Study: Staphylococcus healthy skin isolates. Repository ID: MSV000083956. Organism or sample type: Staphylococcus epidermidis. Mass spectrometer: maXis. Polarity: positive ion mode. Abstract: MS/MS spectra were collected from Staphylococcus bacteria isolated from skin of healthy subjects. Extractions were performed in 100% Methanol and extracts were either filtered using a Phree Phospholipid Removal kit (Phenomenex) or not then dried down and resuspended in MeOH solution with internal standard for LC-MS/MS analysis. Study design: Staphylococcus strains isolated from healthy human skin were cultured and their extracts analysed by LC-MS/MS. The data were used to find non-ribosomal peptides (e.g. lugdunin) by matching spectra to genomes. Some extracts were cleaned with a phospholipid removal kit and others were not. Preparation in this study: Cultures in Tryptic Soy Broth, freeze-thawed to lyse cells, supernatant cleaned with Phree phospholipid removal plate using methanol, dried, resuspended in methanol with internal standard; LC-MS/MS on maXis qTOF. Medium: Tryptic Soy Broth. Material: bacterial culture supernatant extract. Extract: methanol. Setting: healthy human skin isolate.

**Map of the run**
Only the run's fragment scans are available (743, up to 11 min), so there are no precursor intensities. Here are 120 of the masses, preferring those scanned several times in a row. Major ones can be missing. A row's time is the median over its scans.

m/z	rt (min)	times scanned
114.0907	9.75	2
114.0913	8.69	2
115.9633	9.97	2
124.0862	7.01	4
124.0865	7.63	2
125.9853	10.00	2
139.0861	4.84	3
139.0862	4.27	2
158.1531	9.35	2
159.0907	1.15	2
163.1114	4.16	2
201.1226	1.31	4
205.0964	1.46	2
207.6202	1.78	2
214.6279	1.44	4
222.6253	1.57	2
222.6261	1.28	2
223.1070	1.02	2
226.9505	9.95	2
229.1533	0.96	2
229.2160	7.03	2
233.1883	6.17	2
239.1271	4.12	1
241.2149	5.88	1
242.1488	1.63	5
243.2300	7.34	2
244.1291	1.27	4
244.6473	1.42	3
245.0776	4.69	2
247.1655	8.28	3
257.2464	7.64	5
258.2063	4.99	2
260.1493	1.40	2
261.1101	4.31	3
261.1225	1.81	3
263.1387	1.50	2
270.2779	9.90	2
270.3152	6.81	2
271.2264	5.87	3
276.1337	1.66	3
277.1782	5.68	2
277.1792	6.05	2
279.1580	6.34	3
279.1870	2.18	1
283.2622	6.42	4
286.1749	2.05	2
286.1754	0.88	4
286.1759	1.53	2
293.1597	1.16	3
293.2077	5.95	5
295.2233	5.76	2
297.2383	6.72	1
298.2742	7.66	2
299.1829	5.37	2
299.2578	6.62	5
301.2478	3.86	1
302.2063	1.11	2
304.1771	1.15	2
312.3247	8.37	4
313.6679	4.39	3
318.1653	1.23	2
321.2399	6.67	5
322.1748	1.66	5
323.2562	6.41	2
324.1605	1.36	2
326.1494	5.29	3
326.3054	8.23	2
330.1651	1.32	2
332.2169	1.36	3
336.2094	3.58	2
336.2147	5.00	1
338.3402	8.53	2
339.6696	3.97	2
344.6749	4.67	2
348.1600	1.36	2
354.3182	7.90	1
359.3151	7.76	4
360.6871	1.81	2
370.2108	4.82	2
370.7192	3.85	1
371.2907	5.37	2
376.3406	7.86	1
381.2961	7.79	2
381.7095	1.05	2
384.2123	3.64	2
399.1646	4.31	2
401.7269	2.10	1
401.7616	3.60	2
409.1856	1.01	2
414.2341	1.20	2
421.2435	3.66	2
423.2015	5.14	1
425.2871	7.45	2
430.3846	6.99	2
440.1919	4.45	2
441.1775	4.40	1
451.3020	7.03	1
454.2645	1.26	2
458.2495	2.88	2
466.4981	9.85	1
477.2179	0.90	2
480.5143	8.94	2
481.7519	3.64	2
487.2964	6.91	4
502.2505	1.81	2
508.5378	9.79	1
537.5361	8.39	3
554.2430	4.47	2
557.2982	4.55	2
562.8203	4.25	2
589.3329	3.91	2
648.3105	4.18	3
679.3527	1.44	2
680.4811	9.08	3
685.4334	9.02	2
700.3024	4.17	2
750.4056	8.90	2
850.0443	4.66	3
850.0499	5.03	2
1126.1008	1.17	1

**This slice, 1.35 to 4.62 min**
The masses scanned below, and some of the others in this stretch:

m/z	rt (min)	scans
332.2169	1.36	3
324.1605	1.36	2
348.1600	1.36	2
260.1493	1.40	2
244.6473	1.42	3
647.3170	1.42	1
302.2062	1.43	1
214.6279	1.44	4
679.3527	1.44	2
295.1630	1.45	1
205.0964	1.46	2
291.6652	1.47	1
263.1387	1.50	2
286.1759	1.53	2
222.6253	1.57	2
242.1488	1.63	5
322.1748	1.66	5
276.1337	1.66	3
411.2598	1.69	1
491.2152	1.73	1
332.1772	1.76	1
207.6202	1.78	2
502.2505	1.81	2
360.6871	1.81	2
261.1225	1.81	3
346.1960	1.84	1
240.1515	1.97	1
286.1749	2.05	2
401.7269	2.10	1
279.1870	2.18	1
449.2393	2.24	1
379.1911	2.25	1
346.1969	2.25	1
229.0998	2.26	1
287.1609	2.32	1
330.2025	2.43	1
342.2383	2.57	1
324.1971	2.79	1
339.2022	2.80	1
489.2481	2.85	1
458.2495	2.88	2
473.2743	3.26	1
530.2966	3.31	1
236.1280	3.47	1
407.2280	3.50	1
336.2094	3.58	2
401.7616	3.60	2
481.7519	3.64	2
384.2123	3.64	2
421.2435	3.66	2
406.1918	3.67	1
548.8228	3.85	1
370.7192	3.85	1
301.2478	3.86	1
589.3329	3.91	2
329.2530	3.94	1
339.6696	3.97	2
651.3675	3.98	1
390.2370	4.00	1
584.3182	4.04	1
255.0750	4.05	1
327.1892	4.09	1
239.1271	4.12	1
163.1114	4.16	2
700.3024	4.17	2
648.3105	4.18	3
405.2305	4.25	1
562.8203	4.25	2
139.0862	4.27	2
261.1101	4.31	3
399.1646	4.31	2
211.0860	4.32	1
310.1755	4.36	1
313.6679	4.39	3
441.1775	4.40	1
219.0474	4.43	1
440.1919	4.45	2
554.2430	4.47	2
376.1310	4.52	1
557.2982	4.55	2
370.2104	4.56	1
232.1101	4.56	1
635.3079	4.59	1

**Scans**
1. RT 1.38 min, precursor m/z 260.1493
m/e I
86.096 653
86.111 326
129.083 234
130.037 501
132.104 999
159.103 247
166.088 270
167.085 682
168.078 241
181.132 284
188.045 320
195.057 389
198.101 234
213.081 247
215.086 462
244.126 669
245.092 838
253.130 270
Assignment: Tentative composition C12H22NO5+. A better scan would help confirm this. Some main peaks are unassigned, so the spectrum may be mixed.

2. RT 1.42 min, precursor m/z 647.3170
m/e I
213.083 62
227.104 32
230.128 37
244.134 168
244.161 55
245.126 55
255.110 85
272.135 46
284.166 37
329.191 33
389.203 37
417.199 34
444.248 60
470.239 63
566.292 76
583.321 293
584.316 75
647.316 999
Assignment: Tentative composition C26H47N8O9S+. A better scan would help confirm this.
Peak assignments:
230.128 C13H16N3O+
244.161 C10H22N5S+
647.316 C26H47N8O9S+ (precursor)

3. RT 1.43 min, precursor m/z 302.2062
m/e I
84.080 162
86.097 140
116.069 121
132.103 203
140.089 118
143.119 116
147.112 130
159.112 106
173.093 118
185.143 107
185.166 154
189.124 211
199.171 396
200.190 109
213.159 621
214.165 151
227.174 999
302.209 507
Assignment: Mass differences fit C2H5NO2 to 227.174. Fragments with one fitting formula: 116.069 C5H10NO2+, 86.097 C5H12N+, 84.080 C5H10N+. Possible markers: 84.080 (lysine or pipecolate immonium). Formula candidates: C14H28N3O4+ 0.21.

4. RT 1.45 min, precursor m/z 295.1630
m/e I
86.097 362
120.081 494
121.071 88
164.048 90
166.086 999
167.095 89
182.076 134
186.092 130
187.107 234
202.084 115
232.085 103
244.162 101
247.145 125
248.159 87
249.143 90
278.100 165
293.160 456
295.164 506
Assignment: Tentative composition C15H23N2O4+. A better scan would help confirm this.
Peak assignments:
86.097 C5H12N+
120.081 C8H10N+
166.086 C9H12NO2+
186.092 C12H12NO+
187.107 C8H15N2O3+
202.084 C12H12NO2+
247.145 C14H19N2O2+ (CH4O2 lost)
295.164 C15H23N2O4+ (precursor)

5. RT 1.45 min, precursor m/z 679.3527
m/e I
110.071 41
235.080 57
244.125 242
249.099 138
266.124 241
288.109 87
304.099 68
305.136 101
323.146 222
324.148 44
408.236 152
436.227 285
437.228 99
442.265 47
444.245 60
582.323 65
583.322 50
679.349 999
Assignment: Tentative composition C29H47N10O9+.
Peak assignments:
110.071 C5H8N3+
582.323 C26H44N7O8+ (C3H3N3O lost)
583.322 C25H43N8O8+ (C4H4N2O lost)
679.349 C29H47N10O9+ (precursor)
Structure candidates for C29H46N10O9 [M+H]+, most likely first:
CC(C)CC(NC(=O)CNC(=O)C(CCC(N)=O)NC(=O)C(N)Cc1cnc[nH]1)C(=O)N1CCCC1C(=O)NC(CCC(N)=O)C(=O)O 0.43
something else 0.57

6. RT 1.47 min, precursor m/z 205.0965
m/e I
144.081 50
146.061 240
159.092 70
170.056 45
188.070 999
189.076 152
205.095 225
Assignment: Likely Tryptophan, NC(Cc1c[nH]c2ccccc12)C(=O)O (C11H12N2O2, [M+H]+). Class: Indoles and derivatives.
Peak assignments:
144.081 C10H10N+ (CH3NO2 lost)
146.061 C9H8NO+ (C2H5NO lost)
159.092 C10H11N2+ tryptophan immonium
188.070 C11H10NO2+ (NH3 lost)
205.095 C11H13N2O2+ (precursor)
Structure candidates for C11H12N2O2 [M+H]+, most likely first:
Tryptophan, NC(Cc1c[nH]c2ccccc12)C(=O)O 0.82
something else 0.18

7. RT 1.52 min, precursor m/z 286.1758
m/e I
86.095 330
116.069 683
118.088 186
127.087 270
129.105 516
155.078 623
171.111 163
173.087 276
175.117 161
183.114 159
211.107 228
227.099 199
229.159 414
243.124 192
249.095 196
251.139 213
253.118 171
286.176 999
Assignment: The ion is C13H24N3O4+. A better scan would help confirm this.

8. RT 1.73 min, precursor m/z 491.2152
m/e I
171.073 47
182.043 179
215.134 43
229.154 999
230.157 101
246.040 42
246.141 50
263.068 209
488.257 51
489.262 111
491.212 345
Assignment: C20H35N4O8S+; most likely C20H34N4O8S as [M+H]+. No structure assigned. Class: Polypeptides.
Peak assignments:
229.154 C11H21N2O3+
491.212 C20H35N4O8S+ (precursor)
Structure candidates for C20H34N4O8S [M+H]+, most likely first:
CC(C)CC(NC(=O)C1CCCN1C(=O)C(CC(=O)O)NC(=O)C(N)CCS(C)=O)C(=O)O (in silico) 0.06
CCC(C)C(NC(=O)C1CCCN1C(=O)C(CCS(C)=O)NC(=O)C(N)CC(=O)O)C(=O)O (in silico) 0.05
something else 0.89

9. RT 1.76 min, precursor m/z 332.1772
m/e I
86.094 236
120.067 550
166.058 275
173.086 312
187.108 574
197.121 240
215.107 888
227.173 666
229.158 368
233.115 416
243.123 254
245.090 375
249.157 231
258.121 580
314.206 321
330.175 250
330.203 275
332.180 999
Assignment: No confident match or formula.

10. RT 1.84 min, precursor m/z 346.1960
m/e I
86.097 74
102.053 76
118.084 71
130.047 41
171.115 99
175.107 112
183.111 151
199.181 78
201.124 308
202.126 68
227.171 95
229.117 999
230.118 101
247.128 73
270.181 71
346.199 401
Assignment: C15H28N3O6+; most likely C15H27N3O6 as [M+H]+. No structure assigned.
Peak assignments:
86.097 C5H12N+
102.053 C4H8NO2+
118.084 C5H12NO2+
171.115 C13H15+
175.107 C7H15N2O3+
183.111 C9H15N2O2+
199.181 C11H23N2O+
201.124 C9H17N2O3+
229.117 C10H17N2O4+
247.128 C10H19N2O5+ (C5H9NO lost)
270.181 C13H24N3O3+ (C2H4O3 lost)
346.199 C15H28N3O6+ (precursor)
Structure candidates for C15H27N3O6 [M+H]+, most likely first:
Glu-Val-Val, CC(C)C(NC(=O)C(NC(=O)C(N)CCC(=O)O)C(C)C)C(=O)O 0.05
Asp-Ile-Val, CCC(C)C(NC(=O)C(N)CC(=O)O)C(=O)NC(C(=O)O)C(C)C 0.05
Val-Glu-Val, CC(C)C(N)C(=O)NC(CCC(=O)O)C(=O)NC(C(=O)O)C(C)C 0.04
something else 0.86

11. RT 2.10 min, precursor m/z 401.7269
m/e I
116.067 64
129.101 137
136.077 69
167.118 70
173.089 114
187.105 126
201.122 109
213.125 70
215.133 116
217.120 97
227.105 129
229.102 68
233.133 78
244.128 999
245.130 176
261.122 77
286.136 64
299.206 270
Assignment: Unknown.

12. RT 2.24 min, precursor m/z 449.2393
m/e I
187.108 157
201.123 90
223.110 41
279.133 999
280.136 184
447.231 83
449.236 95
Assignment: C22H33N4O6+; most likely C22H32N4O6 as [M+H]+. No structure assigned. Class: Polypeptides.
Peak assignments:
187.108 C8H15N2O3+
201.123 C9H17N2O3+
279.133 C14H19N2O4+
Structure candidates for C22H32N4O6 [M+H]+, most likely first:
CCC(C)C(NC(=O)CN)C(=O)N1CCCC1C(=O)NC(Cc1ccc(O)cc1)C(=O)O (in silico) 0.11
CC(C)CC(NC(=O)CN)C(=O)N1CCCC1C(=O)NC(Cc1ccc(O)cc1)C(=O)O (in silico) 0.03
something else 0.86

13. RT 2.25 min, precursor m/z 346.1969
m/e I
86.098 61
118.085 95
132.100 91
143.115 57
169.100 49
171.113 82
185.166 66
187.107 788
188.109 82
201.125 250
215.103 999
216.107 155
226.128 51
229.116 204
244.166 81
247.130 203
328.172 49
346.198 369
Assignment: C15H28N3O6+; most likely C15H27N3O6 as [M+H]+. No structure assigned. Class: Polypeptides.
Peak assignments:
86.098 C5H12N+
118.085 C5H12NO2+
132.100 C6H14NO2+
169.100 C13H13+
171.113 C8H15N2O2+
185.166 C10H21N2O+
187.107 C8H15N2O3+
201.125 C9H17N2O3+
215.103 C9H15N2O4+
226.128 C8H20NO6+
229.116 C10H17N2O4+
244.166 C11H22N3O3+
247.130 C10H19N2O5+ (C5H9NO lost)
346.198 C15H28N3O6+ (precursor)

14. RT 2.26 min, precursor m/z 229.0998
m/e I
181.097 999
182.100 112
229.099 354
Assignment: C10H17N2O2S+; most likely C10H16N2O2S as [M+H]+. No structure assigned.
Peak assignments:
181.097 C9H13N2O2+ (CH4S lost)
229.099 C10H17N2O2S+ (precursor)
Structure candidates for C10H16N2O2S [M+H]+, most likely first:
cyclo(methionylpropyl), CSCCC1NC(=O)C2CCCN2C1=O 0.35
CSCCc1ncc(C(C)C)n(O)c1=O 0.03
something else 0.62

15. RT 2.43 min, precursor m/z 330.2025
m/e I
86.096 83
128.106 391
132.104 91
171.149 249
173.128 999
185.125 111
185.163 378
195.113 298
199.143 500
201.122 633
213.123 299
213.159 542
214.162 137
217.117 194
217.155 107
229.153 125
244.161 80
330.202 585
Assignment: C15H28N3O5+; most likely C15H27N3O5 as [M+H]+. No structure assigned.
Peak assignments:
86.096 C5H12N+
128.106 C7H14NO+
171.149 C9H19N2O+
173.128 C8H17N2O2+
185.163 C10H21N2O+
195.113 C10H15N2O2+
199.143 C10H19N2O2+
201.122 C9H17N2O3+
213.123 C10H17N2O3+
213.159 C11H21N2O2+
217.117 C9H17N2O4+
217.155 C10H21N2O3+
229.153 C11H21N2O3+
330.202 C15H28N3O5+ (precursor)

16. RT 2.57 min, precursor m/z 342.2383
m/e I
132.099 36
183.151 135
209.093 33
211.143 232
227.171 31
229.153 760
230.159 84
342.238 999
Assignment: [M+H]+ of C17H31N3O4: diprotin A, CCC(C)C(N)C(=O)N1CCCC1C(=O)NC(C(=O)O)C(C)CC, or an isomer much like it.
Peak assignments:
211.143 C11H19N2O2+
229.153 C11H21N2O3+
342.238 C17H32N3O4+ (precursor)
Structure candidates for C17H31N3O4 [M+H]+, most likely first:
diprotin A, CCC(C)C(N)C(=O)N1CCCC1C(=O)NC(C(=O)O)C(C)CC 0.38
Ile-Pro-Leu, CCC(C)C(N)C(=O)N1CCCC1C(=O)NC(CC(C)C)C(=O)O 0.06
Leu-Pro-Ile, CCC(C)C(NC(=O)C1CCCN1C(=O)C(N)CC(C)C)C(=O)O 0.05
something else 0.51

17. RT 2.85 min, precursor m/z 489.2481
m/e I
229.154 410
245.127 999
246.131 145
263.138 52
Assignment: Tentative composition C28H33N4O4+.
Peak assignments:
229.154 C11H21N2O3+
245.127 C14H17N2O2+
263.138 C14H19N2O3+

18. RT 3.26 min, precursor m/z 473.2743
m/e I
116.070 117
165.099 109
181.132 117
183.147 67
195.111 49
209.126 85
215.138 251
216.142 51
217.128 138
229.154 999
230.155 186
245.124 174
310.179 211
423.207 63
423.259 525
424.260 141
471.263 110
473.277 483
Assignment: C25H37N4O5+; most likely C25H36N4O5 as [M+H]+. No structure assigned. Class: Polypeptides.
Peak assignments:
116.070 C5H10NO2+
165.099 C4H13N4O3+
181.132 C10H17N2O+
183.147 C10H19N2O+
215.138 C10H19N2O3+
217.128 C8H17N4O3+
229.154 C11H21N2O3+
245.124 C9H17N4O4+
423.259 C21H35N4O5+ (C4H2 lost)
473.277 C25H37N4O5+ (precursor)
Structure candidates for C25H36N4O5 [M+H]+, most likely first:
CCC(C)C(NC(=O)C1CCCN1C(=O)C(Cc1ccccc1)NC(=O)C1CCCN1)C(=O)O (in silico) 0.06
CC(C)CC(NC(=O)C1CCCN1C(=O)C(Cc1ccccc1)NC(=O)C1CCCN1)C(=O)O (in silico) 0.03
CCC(C)C(NC(=O)C1CCCN1C(=O)C1CCCN1C(=O)C(N)Cc1ccccc1)C(=O)O (in silico) 0.03
something else 0.88

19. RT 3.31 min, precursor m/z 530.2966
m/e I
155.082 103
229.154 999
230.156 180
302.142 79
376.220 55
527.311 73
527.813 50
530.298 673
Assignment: C27H40N5O6+; most likely C27H39N5O6 as [M+H]+. No structure assigned.
Peak assignments:
155.082 C7H11N2O2+
229.154 C11H21N2O3+
302.142 C17H20NO4+
530.298 C27H40N5O6+ (precursor)
Structure candidates for C27H39N5O6 [M+H]+, most likely first:
CCC(C)C(NC(=O)C1CCCN1C(=O)C(Cc1ccccc1)NC(=O)C1CCCN1C(=O)CN)C(=O)O 0.45
CC(C)CC(NC(=O)C1CCCN1C(=O)C(Cc1ccccc1)NC(=O)C1CCCN1C(=O)CN)C(=O)O 0.14
something else 0.41

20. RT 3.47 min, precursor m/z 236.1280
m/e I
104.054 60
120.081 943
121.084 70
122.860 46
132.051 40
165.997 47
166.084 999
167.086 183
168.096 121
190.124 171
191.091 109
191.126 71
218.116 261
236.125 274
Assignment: Tentative composition C13H18NO3+.
Peak assignments:
120.081 C8H10N+
166.084 C9H12NO2+ (C4H6O lost)
190.124 C12H16NO+ (CH2O2 lost)
218.116 C13H16NO2+ (H2O lost)
236.125 C13H18NO3+ (precursor)
Structure candidates for C13H17NO3 [M+H]+, most likely first:
2-(2-methylpropanoylamino)-3-phenylpropanoic acid, CC(C)C(=O)NC(Cc1ccccc1)C(=O)O 0.29
Phe-C4:0, CCCC(=O)NC(Cc1ccccc1)C(=O)O 0.16
something else 0.55

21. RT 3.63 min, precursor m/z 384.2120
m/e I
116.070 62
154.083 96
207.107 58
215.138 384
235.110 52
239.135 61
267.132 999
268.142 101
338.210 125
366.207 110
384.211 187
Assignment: C18H30N3O6+; most likely C18H29N3O6 as [M+H]+. No structure assigned.
Peak assignments:
116.070 C5H10NO2+
154.083 C3H12N3O4+
215.138 C10H19N2O3+
267.132 C13H19N2O4+
268.142 C16H18N3O+
338.210 C17H28N3O4+ (CH2O2 lost)
384.211 C18H30N3O6+ (precursor)

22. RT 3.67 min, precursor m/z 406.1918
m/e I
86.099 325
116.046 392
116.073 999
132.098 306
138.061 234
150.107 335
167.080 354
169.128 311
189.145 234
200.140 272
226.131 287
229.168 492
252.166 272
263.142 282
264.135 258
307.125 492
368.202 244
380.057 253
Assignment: Elutes with scan 21, and the two masses fit one molecule, C18H29N3O6, as [M+H]+ there and [M+Na]+ here. So this ion is probably C18H29N3NaO6+.
Peak assignments:
226.131 C12H17N3Na+
252.166 C11H23N3NaO2+

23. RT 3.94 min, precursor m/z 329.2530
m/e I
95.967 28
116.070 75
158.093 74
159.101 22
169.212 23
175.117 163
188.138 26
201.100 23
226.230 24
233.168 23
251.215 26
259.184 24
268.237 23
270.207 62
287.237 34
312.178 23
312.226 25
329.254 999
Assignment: The ion is C16H33N4O3+. Class: Carboxylic acids and derivatives.
Peak assignments:
116.070 C5H10NO2+
158.093 C6H12N3O2+
159.101 C8H15O3+
175.117 C6H15N4O2+
188.138 C8H18N3O2+
201.100 C7H13N4O3+
226.230 C13H28N3+
268.237 C15H30N3O+ (CH3NO2 lost)
270.207 C15H28NO3+ (CH5N3 lost)
312.226 C16H30N3O3+ (NH3 lost)
329.254 C16H33N4O3+ (precursor)
Structure candidates for C16H32N4O3 [M+H]+, most likely first:
C10:0 N-Acyl Arginine, CCCCCCCCCC(=O)NC(CCCNC(=N)N)C(=O)O (in silico) 0.11
something else 0.89

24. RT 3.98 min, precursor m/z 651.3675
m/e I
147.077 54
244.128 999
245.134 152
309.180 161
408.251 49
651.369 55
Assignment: C31H51N6O9+; most likely C31H50N6O9 as [M+H]+. No structure assigned.
Peak assignments:
147.077 C5H11N2O3+
651.369 C31H51N6O9+ (precursor)

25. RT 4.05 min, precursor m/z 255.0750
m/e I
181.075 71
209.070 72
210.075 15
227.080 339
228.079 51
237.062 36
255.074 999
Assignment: C14H11N2O3+; most likely C14H10N2O3 as [M+H]+. No structure assigned.
Peak assignments:
181.075 C12H9N2+ (C2H2O3 lost)
209.070 C13H9N2O+ (CH2O2 lost)
227.080 C13H11N2O2+ (CO lost)
255.074 C14H11N2O3+ (precursor)
Structure candidates for C14H10N2O3 [M+H]+, most likely first:
9H-Pyrido(3,4-b)indole-3-carboxylic acid, 1-acetyl-, CC(=O)c1nc(C(=O)O)cc2c1[nH]c1ccccc12 0.15
O=C(O)c1cc2c([nH]c3ccccc32)c(C=CO)n1 (in silico) 0.10
something else 0.75

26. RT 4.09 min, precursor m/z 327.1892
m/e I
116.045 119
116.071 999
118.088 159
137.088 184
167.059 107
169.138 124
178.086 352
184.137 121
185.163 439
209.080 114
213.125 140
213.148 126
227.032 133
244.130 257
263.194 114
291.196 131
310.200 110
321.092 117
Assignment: Fragments with one fitting formula: 116.071 C5H10NO2+. Formula candidates: C16H27N2O5+ 0.11.

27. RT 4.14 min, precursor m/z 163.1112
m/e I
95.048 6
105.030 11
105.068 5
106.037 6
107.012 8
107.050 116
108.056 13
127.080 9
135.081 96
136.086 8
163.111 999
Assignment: The ion is C11H15O+.
Peak assignments:
95.048 C6H7O+ (C5H8 lost)
105.068 C8H9+ (C3H6O lost)
107.050 C7H7O+ (C4H8 lost)
135.081 C9H11O+ (C2H4 lost)
163.111 C11H15O+ (precursor)
Structure candidates for C11H16O2 [M+H-H2O]+, most likely first:
1-(4-ethoxyphenyl)propan-1-ol, CCOc1ccc(C(O)CC)cc1 0.18
something else 0.82

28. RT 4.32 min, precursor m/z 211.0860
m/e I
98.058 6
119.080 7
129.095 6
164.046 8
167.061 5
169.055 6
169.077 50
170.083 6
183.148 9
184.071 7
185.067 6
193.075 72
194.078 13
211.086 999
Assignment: Best structure, with high confidence: 1-acetyl beta carboline, CC(=O)c1nccc2c1[nH]c1ccccc12 (C13H10N2O, [M+H]+).
Peak assignments:
167.061 C11H7N2+ (C2H4O lost)
169.077 C11H9N2+ (C2H2O lost)
193.075 C13H9N2+ (H2O lost)
211.086 C13H11N2O+ (precursor)
Structure candidates for C13H10N2O [M+H]+, most likely first:
1-acetyl beta carboline, CC(=O)c1nccc2c1[nH]c1ccccc12 0.90
something else 0.10

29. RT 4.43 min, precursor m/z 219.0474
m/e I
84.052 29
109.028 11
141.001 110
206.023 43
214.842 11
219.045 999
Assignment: Tentative composition C12H11O2S+.
Peak assignments:
109.028 C6H5O2+
141.001 C6H5O2S+ (C6H6 lost)
219.045 C12H11O2S+ (precursor)
Structure candidates for C12H10O2S [M+H]+, most likely first:
Diphenylsulfone, O=S(=O)(c1ccccc1)c1ccccc1 0.41
something else 0.59

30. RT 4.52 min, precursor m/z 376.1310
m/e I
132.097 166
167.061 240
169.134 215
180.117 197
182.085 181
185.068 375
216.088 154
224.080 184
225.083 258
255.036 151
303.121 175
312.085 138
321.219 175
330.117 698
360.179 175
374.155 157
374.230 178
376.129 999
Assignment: Formula candidates: C18H22N3O4S+ 0.31.

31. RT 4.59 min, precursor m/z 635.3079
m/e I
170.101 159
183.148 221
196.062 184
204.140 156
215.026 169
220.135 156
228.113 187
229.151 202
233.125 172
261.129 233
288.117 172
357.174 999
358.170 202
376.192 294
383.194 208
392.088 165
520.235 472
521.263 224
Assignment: Unknown.

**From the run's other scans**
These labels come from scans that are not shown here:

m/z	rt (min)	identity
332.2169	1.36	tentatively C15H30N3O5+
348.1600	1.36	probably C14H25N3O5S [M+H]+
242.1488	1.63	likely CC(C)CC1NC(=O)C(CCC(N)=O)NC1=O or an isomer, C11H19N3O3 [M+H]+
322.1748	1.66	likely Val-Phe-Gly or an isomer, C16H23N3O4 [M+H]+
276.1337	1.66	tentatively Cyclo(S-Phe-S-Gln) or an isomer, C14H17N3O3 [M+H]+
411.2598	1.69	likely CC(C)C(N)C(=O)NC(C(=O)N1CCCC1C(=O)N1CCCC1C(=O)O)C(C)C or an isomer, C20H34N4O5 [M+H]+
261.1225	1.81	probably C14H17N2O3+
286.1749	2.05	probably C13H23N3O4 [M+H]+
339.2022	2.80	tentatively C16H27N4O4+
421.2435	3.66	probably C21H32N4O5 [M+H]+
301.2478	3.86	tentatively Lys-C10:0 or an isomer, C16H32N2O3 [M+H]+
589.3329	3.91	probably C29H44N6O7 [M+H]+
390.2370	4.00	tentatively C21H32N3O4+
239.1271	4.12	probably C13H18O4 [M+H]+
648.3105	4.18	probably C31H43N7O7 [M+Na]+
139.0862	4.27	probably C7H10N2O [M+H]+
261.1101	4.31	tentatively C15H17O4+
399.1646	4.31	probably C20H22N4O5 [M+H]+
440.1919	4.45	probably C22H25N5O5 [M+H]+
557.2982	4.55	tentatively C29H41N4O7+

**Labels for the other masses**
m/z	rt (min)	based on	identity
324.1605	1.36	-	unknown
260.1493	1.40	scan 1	tentatively C12H22NO5+ (the spectrum may be mixed)
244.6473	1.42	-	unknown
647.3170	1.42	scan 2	tentatively C26H47N8O9S+
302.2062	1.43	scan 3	unknown
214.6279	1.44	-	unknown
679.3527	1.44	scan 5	tentatively C29H47N10O9+
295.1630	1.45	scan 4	tentatively C15H23N2O4+
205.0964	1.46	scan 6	likely Tryptophan, C11H12N2O2 [M+H]+
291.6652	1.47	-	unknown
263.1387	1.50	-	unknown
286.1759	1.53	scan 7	probably C13H24N3O4+
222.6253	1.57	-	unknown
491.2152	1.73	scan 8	probably C20H34N4O8S [M+H]+
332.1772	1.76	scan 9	unknown
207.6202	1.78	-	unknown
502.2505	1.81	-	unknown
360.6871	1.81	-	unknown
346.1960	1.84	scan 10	probably C15H27N3O6 [M+H]+
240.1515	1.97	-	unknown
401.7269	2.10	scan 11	unknown
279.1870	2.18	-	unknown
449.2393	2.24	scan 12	probably C22H32N4O6 [M+H]+
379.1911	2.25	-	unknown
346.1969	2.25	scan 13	probably C15H27N3O6 [M+H]+
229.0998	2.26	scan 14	probably C10H16N2O2S [M+H]+
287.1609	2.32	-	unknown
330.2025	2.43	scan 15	probably C15H27N3O5 [M+H]+
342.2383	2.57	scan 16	diprotin A or an isomer, C17H31N3O4 [M+H]+
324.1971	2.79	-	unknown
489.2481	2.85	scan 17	tentatively C28H33N4O4+
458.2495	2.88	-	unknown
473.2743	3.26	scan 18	probably C25H36N4O5 [M+H]+
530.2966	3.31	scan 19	probably C27H39N5O6 [M+H]+
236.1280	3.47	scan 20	tentatively C13H18NO3+
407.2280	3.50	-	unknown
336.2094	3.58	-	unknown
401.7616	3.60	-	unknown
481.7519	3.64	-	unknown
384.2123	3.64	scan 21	probably C18H29N3O6 [M+H]+
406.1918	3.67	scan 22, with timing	probably [M+Na]+ of the molecule that gives 384.2123 (C18H29N3O6)
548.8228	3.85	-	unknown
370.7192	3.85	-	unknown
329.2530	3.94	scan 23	C16H33N4O3+
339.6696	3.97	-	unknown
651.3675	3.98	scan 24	probably C31H50N6O9 [M+H]+
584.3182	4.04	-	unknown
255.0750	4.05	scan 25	probably C14H10N2O3 [M+H]+
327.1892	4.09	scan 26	unknown
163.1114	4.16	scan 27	C11H15O+
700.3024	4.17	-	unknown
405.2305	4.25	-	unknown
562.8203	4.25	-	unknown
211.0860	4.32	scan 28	1-acetyl beta carboline, C13H10N2O [M+H]+
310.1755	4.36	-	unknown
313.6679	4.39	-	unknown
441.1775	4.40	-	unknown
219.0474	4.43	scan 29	tentatively C12H11O2S+
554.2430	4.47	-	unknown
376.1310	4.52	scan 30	unknown
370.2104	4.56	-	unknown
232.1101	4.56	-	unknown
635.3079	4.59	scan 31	unknown

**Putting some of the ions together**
- At 3.64 min, 2 masses probably come from one molecule, C18H29N3O6: 384.2123 [M+H]+ and 406.1918 [M+Na]+.